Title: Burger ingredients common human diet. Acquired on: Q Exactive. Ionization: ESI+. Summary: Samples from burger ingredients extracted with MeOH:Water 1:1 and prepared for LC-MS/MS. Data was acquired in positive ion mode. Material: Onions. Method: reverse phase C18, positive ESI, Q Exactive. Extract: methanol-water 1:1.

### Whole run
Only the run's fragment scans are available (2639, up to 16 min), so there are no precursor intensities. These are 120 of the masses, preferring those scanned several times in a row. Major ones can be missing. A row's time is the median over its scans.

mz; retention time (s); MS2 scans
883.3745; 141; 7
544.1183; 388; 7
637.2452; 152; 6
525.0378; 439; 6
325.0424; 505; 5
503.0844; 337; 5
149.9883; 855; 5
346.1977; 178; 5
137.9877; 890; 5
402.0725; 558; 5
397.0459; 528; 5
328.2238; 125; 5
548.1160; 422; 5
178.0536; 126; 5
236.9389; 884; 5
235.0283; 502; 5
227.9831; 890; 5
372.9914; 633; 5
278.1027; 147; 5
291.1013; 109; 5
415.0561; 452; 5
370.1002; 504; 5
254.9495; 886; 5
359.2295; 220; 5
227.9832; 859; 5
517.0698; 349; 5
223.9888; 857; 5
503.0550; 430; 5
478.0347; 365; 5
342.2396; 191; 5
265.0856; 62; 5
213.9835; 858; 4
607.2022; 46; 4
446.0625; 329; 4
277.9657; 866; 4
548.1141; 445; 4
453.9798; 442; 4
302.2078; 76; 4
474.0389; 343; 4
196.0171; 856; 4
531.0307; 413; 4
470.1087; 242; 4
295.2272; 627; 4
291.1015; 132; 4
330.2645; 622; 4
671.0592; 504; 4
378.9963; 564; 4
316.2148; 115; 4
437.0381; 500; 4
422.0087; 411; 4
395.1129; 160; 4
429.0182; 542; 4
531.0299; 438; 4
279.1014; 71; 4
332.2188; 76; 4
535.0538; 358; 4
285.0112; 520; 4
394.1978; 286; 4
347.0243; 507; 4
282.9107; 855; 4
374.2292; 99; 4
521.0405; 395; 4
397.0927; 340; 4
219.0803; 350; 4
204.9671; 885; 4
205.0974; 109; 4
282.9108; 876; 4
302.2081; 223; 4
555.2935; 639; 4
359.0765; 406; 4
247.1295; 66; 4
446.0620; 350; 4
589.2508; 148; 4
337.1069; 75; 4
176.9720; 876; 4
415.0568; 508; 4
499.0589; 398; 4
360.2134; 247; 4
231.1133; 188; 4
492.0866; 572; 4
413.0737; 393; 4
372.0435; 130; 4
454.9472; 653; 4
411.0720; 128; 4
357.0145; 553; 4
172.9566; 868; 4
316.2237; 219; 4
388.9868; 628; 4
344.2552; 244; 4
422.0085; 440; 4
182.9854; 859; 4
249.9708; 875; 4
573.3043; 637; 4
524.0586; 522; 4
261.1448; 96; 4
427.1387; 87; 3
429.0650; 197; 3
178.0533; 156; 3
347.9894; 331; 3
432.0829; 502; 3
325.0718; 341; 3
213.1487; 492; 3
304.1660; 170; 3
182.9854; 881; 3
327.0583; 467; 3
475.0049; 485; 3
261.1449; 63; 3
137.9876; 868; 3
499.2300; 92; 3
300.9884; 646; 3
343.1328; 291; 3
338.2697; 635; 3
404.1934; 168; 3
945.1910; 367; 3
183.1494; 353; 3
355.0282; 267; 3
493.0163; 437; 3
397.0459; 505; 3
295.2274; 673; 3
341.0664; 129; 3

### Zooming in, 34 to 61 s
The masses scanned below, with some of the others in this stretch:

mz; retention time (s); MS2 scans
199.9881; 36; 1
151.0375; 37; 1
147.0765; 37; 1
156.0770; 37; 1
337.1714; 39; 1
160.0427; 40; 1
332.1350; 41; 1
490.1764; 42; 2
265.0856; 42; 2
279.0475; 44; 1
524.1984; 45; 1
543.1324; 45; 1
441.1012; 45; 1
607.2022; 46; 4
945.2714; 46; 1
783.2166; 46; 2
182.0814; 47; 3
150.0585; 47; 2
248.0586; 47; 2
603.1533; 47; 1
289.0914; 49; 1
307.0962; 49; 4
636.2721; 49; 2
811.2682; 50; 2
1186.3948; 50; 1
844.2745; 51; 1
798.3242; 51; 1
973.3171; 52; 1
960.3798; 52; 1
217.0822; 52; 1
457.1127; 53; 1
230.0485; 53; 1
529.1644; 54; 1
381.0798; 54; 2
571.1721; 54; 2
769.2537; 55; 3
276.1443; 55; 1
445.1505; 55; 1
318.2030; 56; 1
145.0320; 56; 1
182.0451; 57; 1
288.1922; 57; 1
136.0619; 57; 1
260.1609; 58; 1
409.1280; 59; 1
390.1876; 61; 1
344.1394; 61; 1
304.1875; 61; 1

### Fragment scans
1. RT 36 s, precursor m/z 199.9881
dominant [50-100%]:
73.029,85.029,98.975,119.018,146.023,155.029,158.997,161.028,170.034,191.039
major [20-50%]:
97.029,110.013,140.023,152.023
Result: Likely inorganic or metal-containing ion. A better scan would help confirm this.

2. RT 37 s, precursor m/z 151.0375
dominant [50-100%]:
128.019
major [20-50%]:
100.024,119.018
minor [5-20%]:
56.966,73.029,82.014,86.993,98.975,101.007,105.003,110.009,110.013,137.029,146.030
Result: Probably not a sample metabolite as such: magnesium adduct ion, MgC8H8Na+.

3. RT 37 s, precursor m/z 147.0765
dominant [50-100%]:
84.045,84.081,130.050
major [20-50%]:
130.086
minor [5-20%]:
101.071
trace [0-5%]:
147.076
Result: Ion formula C5H11N2O3+; adduct and structure open.

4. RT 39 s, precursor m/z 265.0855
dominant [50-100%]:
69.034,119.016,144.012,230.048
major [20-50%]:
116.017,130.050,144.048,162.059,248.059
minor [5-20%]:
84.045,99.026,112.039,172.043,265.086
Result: [M+H]+ of C9H16N2O5S; probably CC(CSCC(N)C(=O)NCC(=O)O)C(=O)O or a near isomer. Class: Carboxylic acids and derivatives.
Fragment ions: 265.086: precursor; 248.059: C9H14NO5S+; 230.048: C9H12NO4S+; 172.043: C7H10NO2S+; 162.059: C6H12NO2S+; 144.048: C6H10NOS+; 144.012: C5H6NO2S+; 130.050: C5H8NO3+; 119.016: C4H7O2S+; 116.017: C4H6NOS+; 112.039: C5H6NO2+; 99.026: C5H7S+; 84.045: C4H6NO+; 69.034: C4H5O+

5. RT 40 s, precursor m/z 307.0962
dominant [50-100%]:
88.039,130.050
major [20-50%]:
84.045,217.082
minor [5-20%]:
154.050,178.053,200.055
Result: [M+H]+ of C11H18N2O6S; best candidate, uncertain: Glutamyl-S-(C3H5)-Cysteine sulfoxide, CC=C[S+]([O-])CC(NC(=O)CCC(N)C(=O)O)C(=O)O.
Fragment ions: 217.082: C8H13N2O5+; 200.055: C8H10NO5+; 178.053: C6H12NO3S+; 154.050: C7H8NO3+; 130.050: C5H8NO3+; 88.039: C3H6NO2+; 84.045: C4H6NO+
Structure candidates for C11H18N2O6S [M+H]+, most likely first: 0.60 Glutamyl-S-(C3H5)-Cysteine sulfoxide, CC=C[S+]([O-])CC(NC(=O)CCC(N)C(=O)O)C(=O)O; 0.40 none of these

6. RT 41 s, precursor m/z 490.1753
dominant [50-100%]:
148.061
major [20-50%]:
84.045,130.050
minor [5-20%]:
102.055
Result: Probably not a sample metabolite as such: magnesium adduct ion, MgC17H30N4O11+.

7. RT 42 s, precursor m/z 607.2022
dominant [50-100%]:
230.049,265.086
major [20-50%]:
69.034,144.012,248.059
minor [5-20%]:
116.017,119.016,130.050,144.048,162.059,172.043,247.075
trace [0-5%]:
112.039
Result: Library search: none. Formula: undetermined. Fragments with one fitting formula: 130.050 C5H8NO3+, 69.034 C4H5O+.

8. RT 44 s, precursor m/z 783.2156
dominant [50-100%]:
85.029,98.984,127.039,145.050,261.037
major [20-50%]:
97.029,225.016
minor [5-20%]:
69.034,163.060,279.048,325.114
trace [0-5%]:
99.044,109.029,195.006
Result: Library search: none. Formula: undetermined. Fragments with one fitting formula: 163.060 C6H11O5+, 145.050 C6H9O4+, 127.039 C6H7O3+, 97.029 C5H5O2+, 85.029 C4H5O2+, 69.034 C4H5O+. Possible markers: 163.060 (hexose oxonium).

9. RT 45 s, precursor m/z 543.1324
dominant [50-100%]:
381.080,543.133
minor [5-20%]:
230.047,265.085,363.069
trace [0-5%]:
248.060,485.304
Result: Ion formula probably C21H28NaO15+.
Fragment ions: 543.133: precursor; 381.080: C15H18NaO10+; 363.069: C15H16NaO9+

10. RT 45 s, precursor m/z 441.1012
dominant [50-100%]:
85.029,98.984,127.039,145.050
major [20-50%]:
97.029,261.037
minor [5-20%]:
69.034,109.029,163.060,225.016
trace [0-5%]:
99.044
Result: C12H26O15P+; most likely C12H25O15P as [M+H]+. No structure assigned.
Fragment ions: 261.037: C6H14O9P+; 225.016: C6H10O7P+; 163.060: C6H11O5+; 145.050: C6H9O4+; 127.039: C6H7O3+; 109.029: C6H5O2+; 99.044: C5H7O2+; 98.984: H4O4P+; 97.029: C5H5O2+; 85.029: C4H5O2+; 69.034: C4H5O+

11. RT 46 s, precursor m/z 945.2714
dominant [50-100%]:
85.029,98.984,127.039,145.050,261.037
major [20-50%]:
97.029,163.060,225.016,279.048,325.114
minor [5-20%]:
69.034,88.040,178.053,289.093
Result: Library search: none. Formula: undetermined. Fragments with one fitting formula: 163.060 C6H11O5+, 145.050 C6H9O4+, 127.039 C6H7O3+, 97.029 C5H5O2+, 88.040 C3H6NO2+, 85.029 C4H5O2+. Possible markers: 163.060 (hexose oxonium).

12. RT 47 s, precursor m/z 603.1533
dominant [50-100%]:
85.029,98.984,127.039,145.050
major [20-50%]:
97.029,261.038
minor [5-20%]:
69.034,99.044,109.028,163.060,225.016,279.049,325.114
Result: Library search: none. Ranked ion formulas (unconfirmed): C23H32NaO17+ 0.18; C18H36O20P+ 0.14. Fragments with one fitting formula: 163.060 C6H11O5+, 145.050 C6H9O4+, 127.039 C6H7O3+, 109.028 C6H5O2+, 99.044 C5H7O2+, 97.029 C5H5O2+, 85.029 C4H5O2+, 69.034 C4H5O+.

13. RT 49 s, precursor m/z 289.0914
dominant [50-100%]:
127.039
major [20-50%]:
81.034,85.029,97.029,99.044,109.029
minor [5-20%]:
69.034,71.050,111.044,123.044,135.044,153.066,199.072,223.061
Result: Ion formula C12H17O8+; adduct and structure open.
Fragment ions: 223.061: C11H11O5+; 135.044: C8H7O2+; 127.039: C6H7O3+; 123.044: C7H7O2+; 111.044: C6H7O2+; 109.029: C6H5O2+; 99.044: C5H7O2+; 97.029: C5H5O2+; 85.029: C4H5O2+; 81.034: C5H5O+; 71.050: C4H7O+; 69.034: C4H5O+

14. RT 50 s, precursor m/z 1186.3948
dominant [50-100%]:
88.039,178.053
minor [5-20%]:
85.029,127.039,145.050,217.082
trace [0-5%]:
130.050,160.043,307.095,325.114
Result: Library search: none. Formula: undetermined. Fragments with one fitting formula: 145.050 C6H9O4+, 127.039 C6H7O3+, 88.039 C3H6NO2+, 85.029 C4H5O2+.

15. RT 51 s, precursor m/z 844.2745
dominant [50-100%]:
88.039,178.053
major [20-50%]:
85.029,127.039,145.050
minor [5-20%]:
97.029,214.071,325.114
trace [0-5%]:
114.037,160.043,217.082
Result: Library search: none. Formula: undetermined. Fragments with one fitting formula: 145.050 C6H9O4+, 127.039 C6H7O3+, 97.029 C5H5O2+, 88.039 C3H6NO2+, 85.029 C4H5O2+.

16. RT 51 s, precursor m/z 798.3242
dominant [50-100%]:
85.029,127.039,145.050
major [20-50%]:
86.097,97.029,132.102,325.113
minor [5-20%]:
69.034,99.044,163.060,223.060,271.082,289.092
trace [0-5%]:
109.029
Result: Ion formula probably C30H56NO23+.
Fragment ions: 325.113: C12H21O10+; 289.092: C12H17O8+; 271.082: C12H15O7+; 223.060: C11H11O5+; 163.060: C6H11O5+; 145.050: C6H9O4+; 132.102: C6H14NO2+; 127.039: C6H7O3+; 109.029: C6H5O2+; 99.044: C5H7O2+; 97.029: C5H5O2+; 86.097: C5H12N+; 85.029: C4H5O2+; 69.034: C4H5O+

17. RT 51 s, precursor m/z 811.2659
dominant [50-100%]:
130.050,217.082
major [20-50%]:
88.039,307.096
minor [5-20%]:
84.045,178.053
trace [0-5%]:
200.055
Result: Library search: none. Formula: undetermined. Fragments with one fitting formula: 130.050 C5H8NO3+, 88.039 C3H6NO2+, 84.045 C4H6NO+.

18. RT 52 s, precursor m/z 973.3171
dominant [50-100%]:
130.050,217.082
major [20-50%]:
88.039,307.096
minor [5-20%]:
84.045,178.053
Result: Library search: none. Formula: undetermined. Fragments with one fitting formula: 130.050 C5H8NO3+, 88.039 C3H6NO2+, 84.045 C4H6NO+.

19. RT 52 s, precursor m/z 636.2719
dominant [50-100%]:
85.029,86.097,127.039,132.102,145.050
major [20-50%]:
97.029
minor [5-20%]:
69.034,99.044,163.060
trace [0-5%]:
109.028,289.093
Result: Ion formula probably C24H46NO18+. This ion alone may not settle the call.
Fragment ions: 289.093: C12H17O8+; 163.060: C6H11O5+; 145.050: C6H9O4+; 132.102: C6H14NO2+; 127.039: C6H7O3+; 109.028: C6H5O2+; 99.044: C5H7O2+; 97.029: C5H5O2+; 86.097: C5H12N+; 85.029: C4H5O2+; 69.034: C4H5O+

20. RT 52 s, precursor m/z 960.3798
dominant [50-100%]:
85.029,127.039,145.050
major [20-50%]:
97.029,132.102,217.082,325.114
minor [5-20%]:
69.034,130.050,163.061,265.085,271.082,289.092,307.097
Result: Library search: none. Formula: undetermined. Fragments with one fitting formula: 163.061 C6H11O5+, 145.050 C6H9O4+, 132.102 C6H14NO2+, 130.050 C5H8NO3+, 127.039 C6H7O3+, 97.029 C5H5O2+, 85.029 C4H5O2+, 69.034 C4H5O+.

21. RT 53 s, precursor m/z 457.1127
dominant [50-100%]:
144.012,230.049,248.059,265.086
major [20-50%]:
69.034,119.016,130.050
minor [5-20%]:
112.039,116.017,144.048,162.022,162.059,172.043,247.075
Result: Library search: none. Ranked ion formulas (unconfirmed): C15H25N2O12S+ 0.81. Top candidate: [M+H]+ of C15H24N2O12S. If C15H25N2O12S+: assigned product ions: 265.086 C9H17N2O5S+, 248.059 C9H14NO5S+, 247.075 C9H15N2O4S+, 230.049 C9H12NO4S+, 172.043 C7H10NO2S+, 162.059 C6H12NO2S+, 162.022 C5H8NO3S+, 144.048 C6H10NOS+, 144.012 C5H6NO2S+, 130.050 C5H8NO3+, 119.016 C4H7O2S+, 116.017 C4H6NOS+, 112.039 C5H6NO2+, 69.034 C4H5O+.

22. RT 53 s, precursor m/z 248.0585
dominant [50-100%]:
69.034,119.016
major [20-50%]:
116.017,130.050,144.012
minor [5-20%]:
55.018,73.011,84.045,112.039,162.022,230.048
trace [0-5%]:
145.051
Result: This mass peaks at the same time as that of scan 4, and the two masses fit one molecule, C9H16N2O5S, as [M+H]+ there and [M+H-NH3]+ here. The ion is then C9H14NO5S+.
Fragment ions: 230.048: C9H12NO4S+; 162.022: C5H8NO3S+; 144.012: C5H6NO2S+; 130.050: C5H8NO3+; 119.016: C4H7O2S+; 116.017: C4H6NOS+; 112.039: C5H6NO2+; 84.045: C4H6NO+; 73.011: C3H5S+; 69.034: C4H5O+; 55.018: C3H3O+

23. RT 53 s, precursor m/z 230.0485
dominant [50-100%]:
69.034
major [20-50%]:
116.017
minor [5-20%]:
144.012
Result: Ion formula C9H12NO4S+; adduct and structure open.
Fragment ions: 144.012: C5H6NO2S+; 116.017: C4H6NOS+; 69.034: C4H5O+

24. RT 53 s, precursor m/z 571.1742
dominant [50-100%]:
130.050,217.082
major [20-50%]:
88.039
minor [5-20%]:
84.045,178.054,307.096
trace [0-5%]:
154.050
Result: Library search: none. Formula: undetermined. Fragments with one fitting formula: 130.050 C5H8NO3+, 88.039 C3H6NO2+, 84.045 C4H6NO+. Possible markers: 84.045 (glutamate or glutamine fragment).

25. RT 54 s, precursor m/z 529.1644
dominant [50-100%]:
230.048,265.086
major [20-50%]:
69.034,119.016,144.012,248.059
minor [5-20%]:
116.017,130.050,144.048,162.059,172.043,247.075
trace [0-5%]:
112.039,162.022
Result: [2M+H]+ of C9H16N2O5S; probably CC(CSCC(N)C(=O)NCC(=O)O)C(=O)O or a near isomer. Class: Carboxylic acids and derivatives. This ion alone may not settle the call.
Fragment ions: 248.059: C9H14NO5S+; 230.048: C9H12NO4S+; 172.043: C7H10NO2S+; 162.059: C6H12NO2S+; 162.022: C5H8NO3S+; 144.048: C6H10NOS+; 144.012: C5H6NO2S+; 130.050: C5H8NO3+; 119.016: C4H7O2S+; 116.017: C4H6NOS+; 112.039: C5H6NO2+; 69.034: C4H5O+

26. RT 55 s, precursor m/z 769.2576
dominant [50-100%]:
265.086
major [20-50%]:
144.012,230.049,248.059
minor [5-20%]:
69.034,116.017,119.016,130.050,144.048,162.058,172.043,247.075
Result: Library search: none. Formula: undetermined. Fragments with one fitting formula: 130.050 C5H8NO3+, 69.034 C4H5O+.

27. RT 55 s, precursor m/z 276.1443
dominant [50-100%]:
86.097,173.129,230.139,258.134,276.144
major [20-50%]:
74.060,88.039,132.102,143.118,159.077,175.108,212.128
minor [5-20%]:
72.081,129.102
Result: Ion formula probably C12H22NO6+.
Fragment ions: 276.144: precursor; 258.134: C12H20NO5+; 230.139: C11H20NO4+; 212.128: C11H18NO3+; 132.102: C6H14NO2+; 88.039: C3H6NO2+; 86.097: C5H12N+; 74.060: C3H8NO+; 72.081: C4H10N+

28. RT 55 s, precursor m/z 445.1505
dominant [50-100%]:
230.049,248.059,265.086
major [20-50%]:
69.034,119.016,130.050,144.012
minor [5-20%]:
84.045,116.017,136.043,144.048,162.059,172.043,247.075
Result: Ion formula probably C15H29N2O11S+. This ion alone may not settle the call.
Fragment ions: 265.086: C9H17N2O5S+; 248.059: C9H14NO5S+; 247.075: C9H15N2O4S+; 230.049: C9H12NO4S+; 172.043: C7H10NO2S+; 162.059: C6H12NO2S+; 144.048: C6H10NOS+; 144.012: C5H6NO2S+; 136.043: C4H10NO2S+; 130.050: C5H8NO3+; 119.016: C4H7O2S+; 116.017: C4H6NOS+; 84.045: C4H6NO+; 69.034: C4H5O+

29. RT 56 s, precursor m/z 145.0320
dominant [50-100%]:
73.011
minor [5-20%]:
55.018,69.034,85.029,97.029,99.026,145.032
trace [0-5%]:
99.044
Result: Ion formula C6H9O2S+; adduct and structure open.
Fragment ions: 145.032: precursor; 99.044: C5H7O2+; 99.026: C5H7S+; 97.029: C5H5O2+; 85.029: C4H5O2+; 73.011: C3H5S+; 69.034: C4H5O+; 55.018: C3H3O+

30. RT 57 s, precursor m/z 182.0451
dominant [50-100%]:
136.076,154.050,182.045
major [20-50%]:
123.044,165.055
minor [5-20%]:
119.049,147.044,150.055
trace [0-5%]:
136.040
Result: C8H8NO4+; most likely C8H7NO4 as [M+H]+. No structure assigned. Class: Pyridines and derivatives.
Fragment ions: 182.045: precursor; 154.050: C7H8NO3+; 136.040: C7H6NO2+; 123.044: C7H7O2+
Structure candidates for C8H7NO4 [M+H]+, most likely first: 0.07 5-(carboxymethyl)pyridine-2-carboxylic acid, O=C(O)Cc1ccc(C(=O)O)nc1; 0.03 5-methoxycarbonylpyridine-2-carboxylic acid, COC(=O)c1ccc(C(=O)O)nc1; 0.90 none of these

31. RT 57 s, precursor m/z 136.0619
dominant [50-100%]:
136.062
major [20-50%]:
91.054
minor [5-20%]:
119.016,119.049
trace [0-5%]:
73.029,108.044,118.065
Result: Ion formula C5H6N5+; adduct and structure open.

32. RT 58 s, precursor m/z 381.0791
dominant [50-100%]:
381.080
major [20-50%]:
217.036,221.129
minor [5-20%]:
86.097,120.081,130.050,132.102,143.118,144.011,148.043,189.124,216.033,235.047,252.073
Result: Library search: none. Ranked ion formulas (unconfirmed): C16H18ClN4O3S+ 0.09. Fragments with one fitting formula: 143.118 C7H15N2O+, 132.102 C6H14NO2+, 130.050 C5H8NO3+, 120.081 C8H10N+, 86.097 C5H12N+. Possible markers: 120.081 (phenylalanine immonium), 86.097 (leucine or isoleucine immonium).

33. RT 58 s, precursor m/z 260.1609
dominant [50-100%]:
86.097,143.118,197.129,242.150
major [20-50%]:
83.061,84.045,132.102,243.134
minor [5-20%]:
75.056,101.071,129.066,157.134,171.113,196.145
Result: C11H22N3O4+; most likely C11H21N3O4 as [M+H]+. No structure assigned. Class: Carboxylic acids and derivatives.
Fragment ions: 243.134: C11H19N2O4+; 242.150: C11H20N3O3+; 197.129: C10H17N2O2+; 196.145: C10H18N3O+; 171.113: C8H15N2O2+; 157.134: C8H17N2O+; 143.118: C7H15N2O+; 132.102: C6H14NO2+; 129.066: C5H9N2O2+; 101.071: C4H9N2O+; 86.097: C5H12N+; 84.045: C4H6NO+; 83.061: C4H7N2+; 75.056: C2H7N2O+
Structure candidates for C11H21N3O4 [M+H]+, most likely first: 0.10 Gln-Ile, CCC(C)C(NC(=O)C(N)CCC(N)=O)C(=O)O; 0.06 Gln-Leu, CC(C)CC(NC(=O)C(N)CCC(N)=O)C(=O)O; 0.84 none of these

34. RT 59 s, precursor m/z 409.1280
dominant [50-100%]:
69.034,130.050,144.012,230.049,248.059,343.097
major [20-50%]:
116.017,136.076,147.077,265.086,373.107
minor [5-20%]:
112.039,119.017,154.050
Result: Ion formula probably C15H25N2O9S+. This ion alone may not settle the call.
Fragment ions: 373.107: C15H21N2O7S+; 343.097: C14H19N2O6S+; 265.086: C9H17N2O5S+; 248.059: C9H14NO5S+; 230.049: C9H12NO4S+; 154.050: C7H8NO3+; 147.077: C5H11N2O3+; 144.012: C5H6NO2S+; 136.076: C8H10NO+; 130.050: C5H8NO3+; 119.017: C4H7O2S+; 116.017: C4H6NOS+; 112.039: C5H6NO2+; 69.034: C4H5O+

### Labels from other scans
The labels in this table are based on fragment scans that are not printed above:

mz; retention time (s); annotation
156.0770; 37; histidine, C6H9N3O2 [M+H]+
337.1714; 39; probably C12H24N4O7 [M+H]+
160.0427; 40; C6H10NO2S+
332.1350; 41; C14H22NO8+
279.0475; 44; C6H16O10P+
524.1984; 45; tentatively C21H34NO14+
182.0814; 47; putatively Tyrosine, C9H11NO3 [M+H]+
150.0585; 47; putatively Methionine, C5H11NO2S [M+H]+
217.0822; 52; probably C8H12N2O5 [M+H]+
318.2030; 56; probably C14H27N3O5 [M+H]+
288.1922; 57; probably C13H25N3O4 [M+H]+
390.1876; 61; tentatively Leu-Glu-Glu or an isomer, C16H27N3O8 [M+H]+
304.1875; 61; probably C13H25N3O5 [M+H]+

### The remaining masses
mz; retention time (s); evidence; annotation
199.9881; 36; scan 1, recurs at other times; probably an inorganic or metal-containing ion (perhaps background, or a peak's tail)
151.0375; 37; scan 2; probably a magnesium adduct ion
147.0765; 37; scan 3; probably C5H11N2O3+
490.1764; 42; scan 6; probably a magnesium adduct ion
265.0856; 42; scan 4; likely CC(CSCC(N)C(=O)NCC(=O)O)C(=O)O or an isomer, C9H16N2O5S [M+H]+
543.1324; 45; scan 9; tentatively C21H28NaO15+
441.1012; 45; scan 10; probably C12H25O15P [M+H]+
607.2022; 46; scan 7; not assigned
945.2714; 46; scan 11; not assigned
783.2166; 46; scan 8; not assigned
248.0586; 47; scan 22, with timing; probably [M+H-NH3]+ of the molecule that gives 265.0856 (likely CC(CSCC(N)C(=O)NCC(=O)O)C(=O)O or an isomer)
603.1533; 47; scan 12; not assigned
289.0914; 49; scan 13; C12H17O8+
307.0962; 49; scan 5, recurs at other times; tentatively Glutamyl-S-(C3H5)-Cysteine sulfoxide, C11H18N2O6S [M+H]+ (perhaps background, or a peak's tail)
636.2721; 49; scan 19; tentatively C24H46NO18+
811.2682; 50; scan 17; not assigned
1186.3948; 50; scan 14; not assigned
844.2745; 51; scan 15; not assigned
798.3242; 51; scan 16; tentatively C30H56NO23+
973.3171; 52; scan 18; not assigned
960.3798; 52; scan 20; not assigned
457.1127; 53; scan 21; not assigned
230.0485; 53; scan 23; C9H12NO4S+
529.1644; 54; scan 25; likely CC(CSCC(N)C(=O)NCC(=O)O)C(=O)O or an isomer, C9H16N2O5S [2M+H]+
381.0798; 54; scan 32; not assigned
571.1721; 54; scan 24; not assigned
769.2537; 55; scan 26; not assigned
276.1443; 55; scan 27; tentatively C12H22NO6+
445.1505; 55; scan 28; tentatively C15H29N2O11S+
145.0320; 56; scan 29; C6H9O2S+
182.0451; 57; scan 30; probably C8H7NO4 [M+H]+
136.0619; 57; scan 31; probably C5H6N5+
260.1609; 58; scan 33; probably C11H21N3O4 [M+H]+
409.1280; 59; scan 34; tentatively C15H25N2O9S+
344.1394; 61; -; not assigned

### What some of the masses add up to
- At 42 s, 2 masses probably come from one molecule, likely CC(CSCC(N)C(=O)NCC(=O)O)C(=O)O or an isomer (C9H16N2O5S): 265.0856 [M+H]+ and 248.0586 [M+H-NH3]+.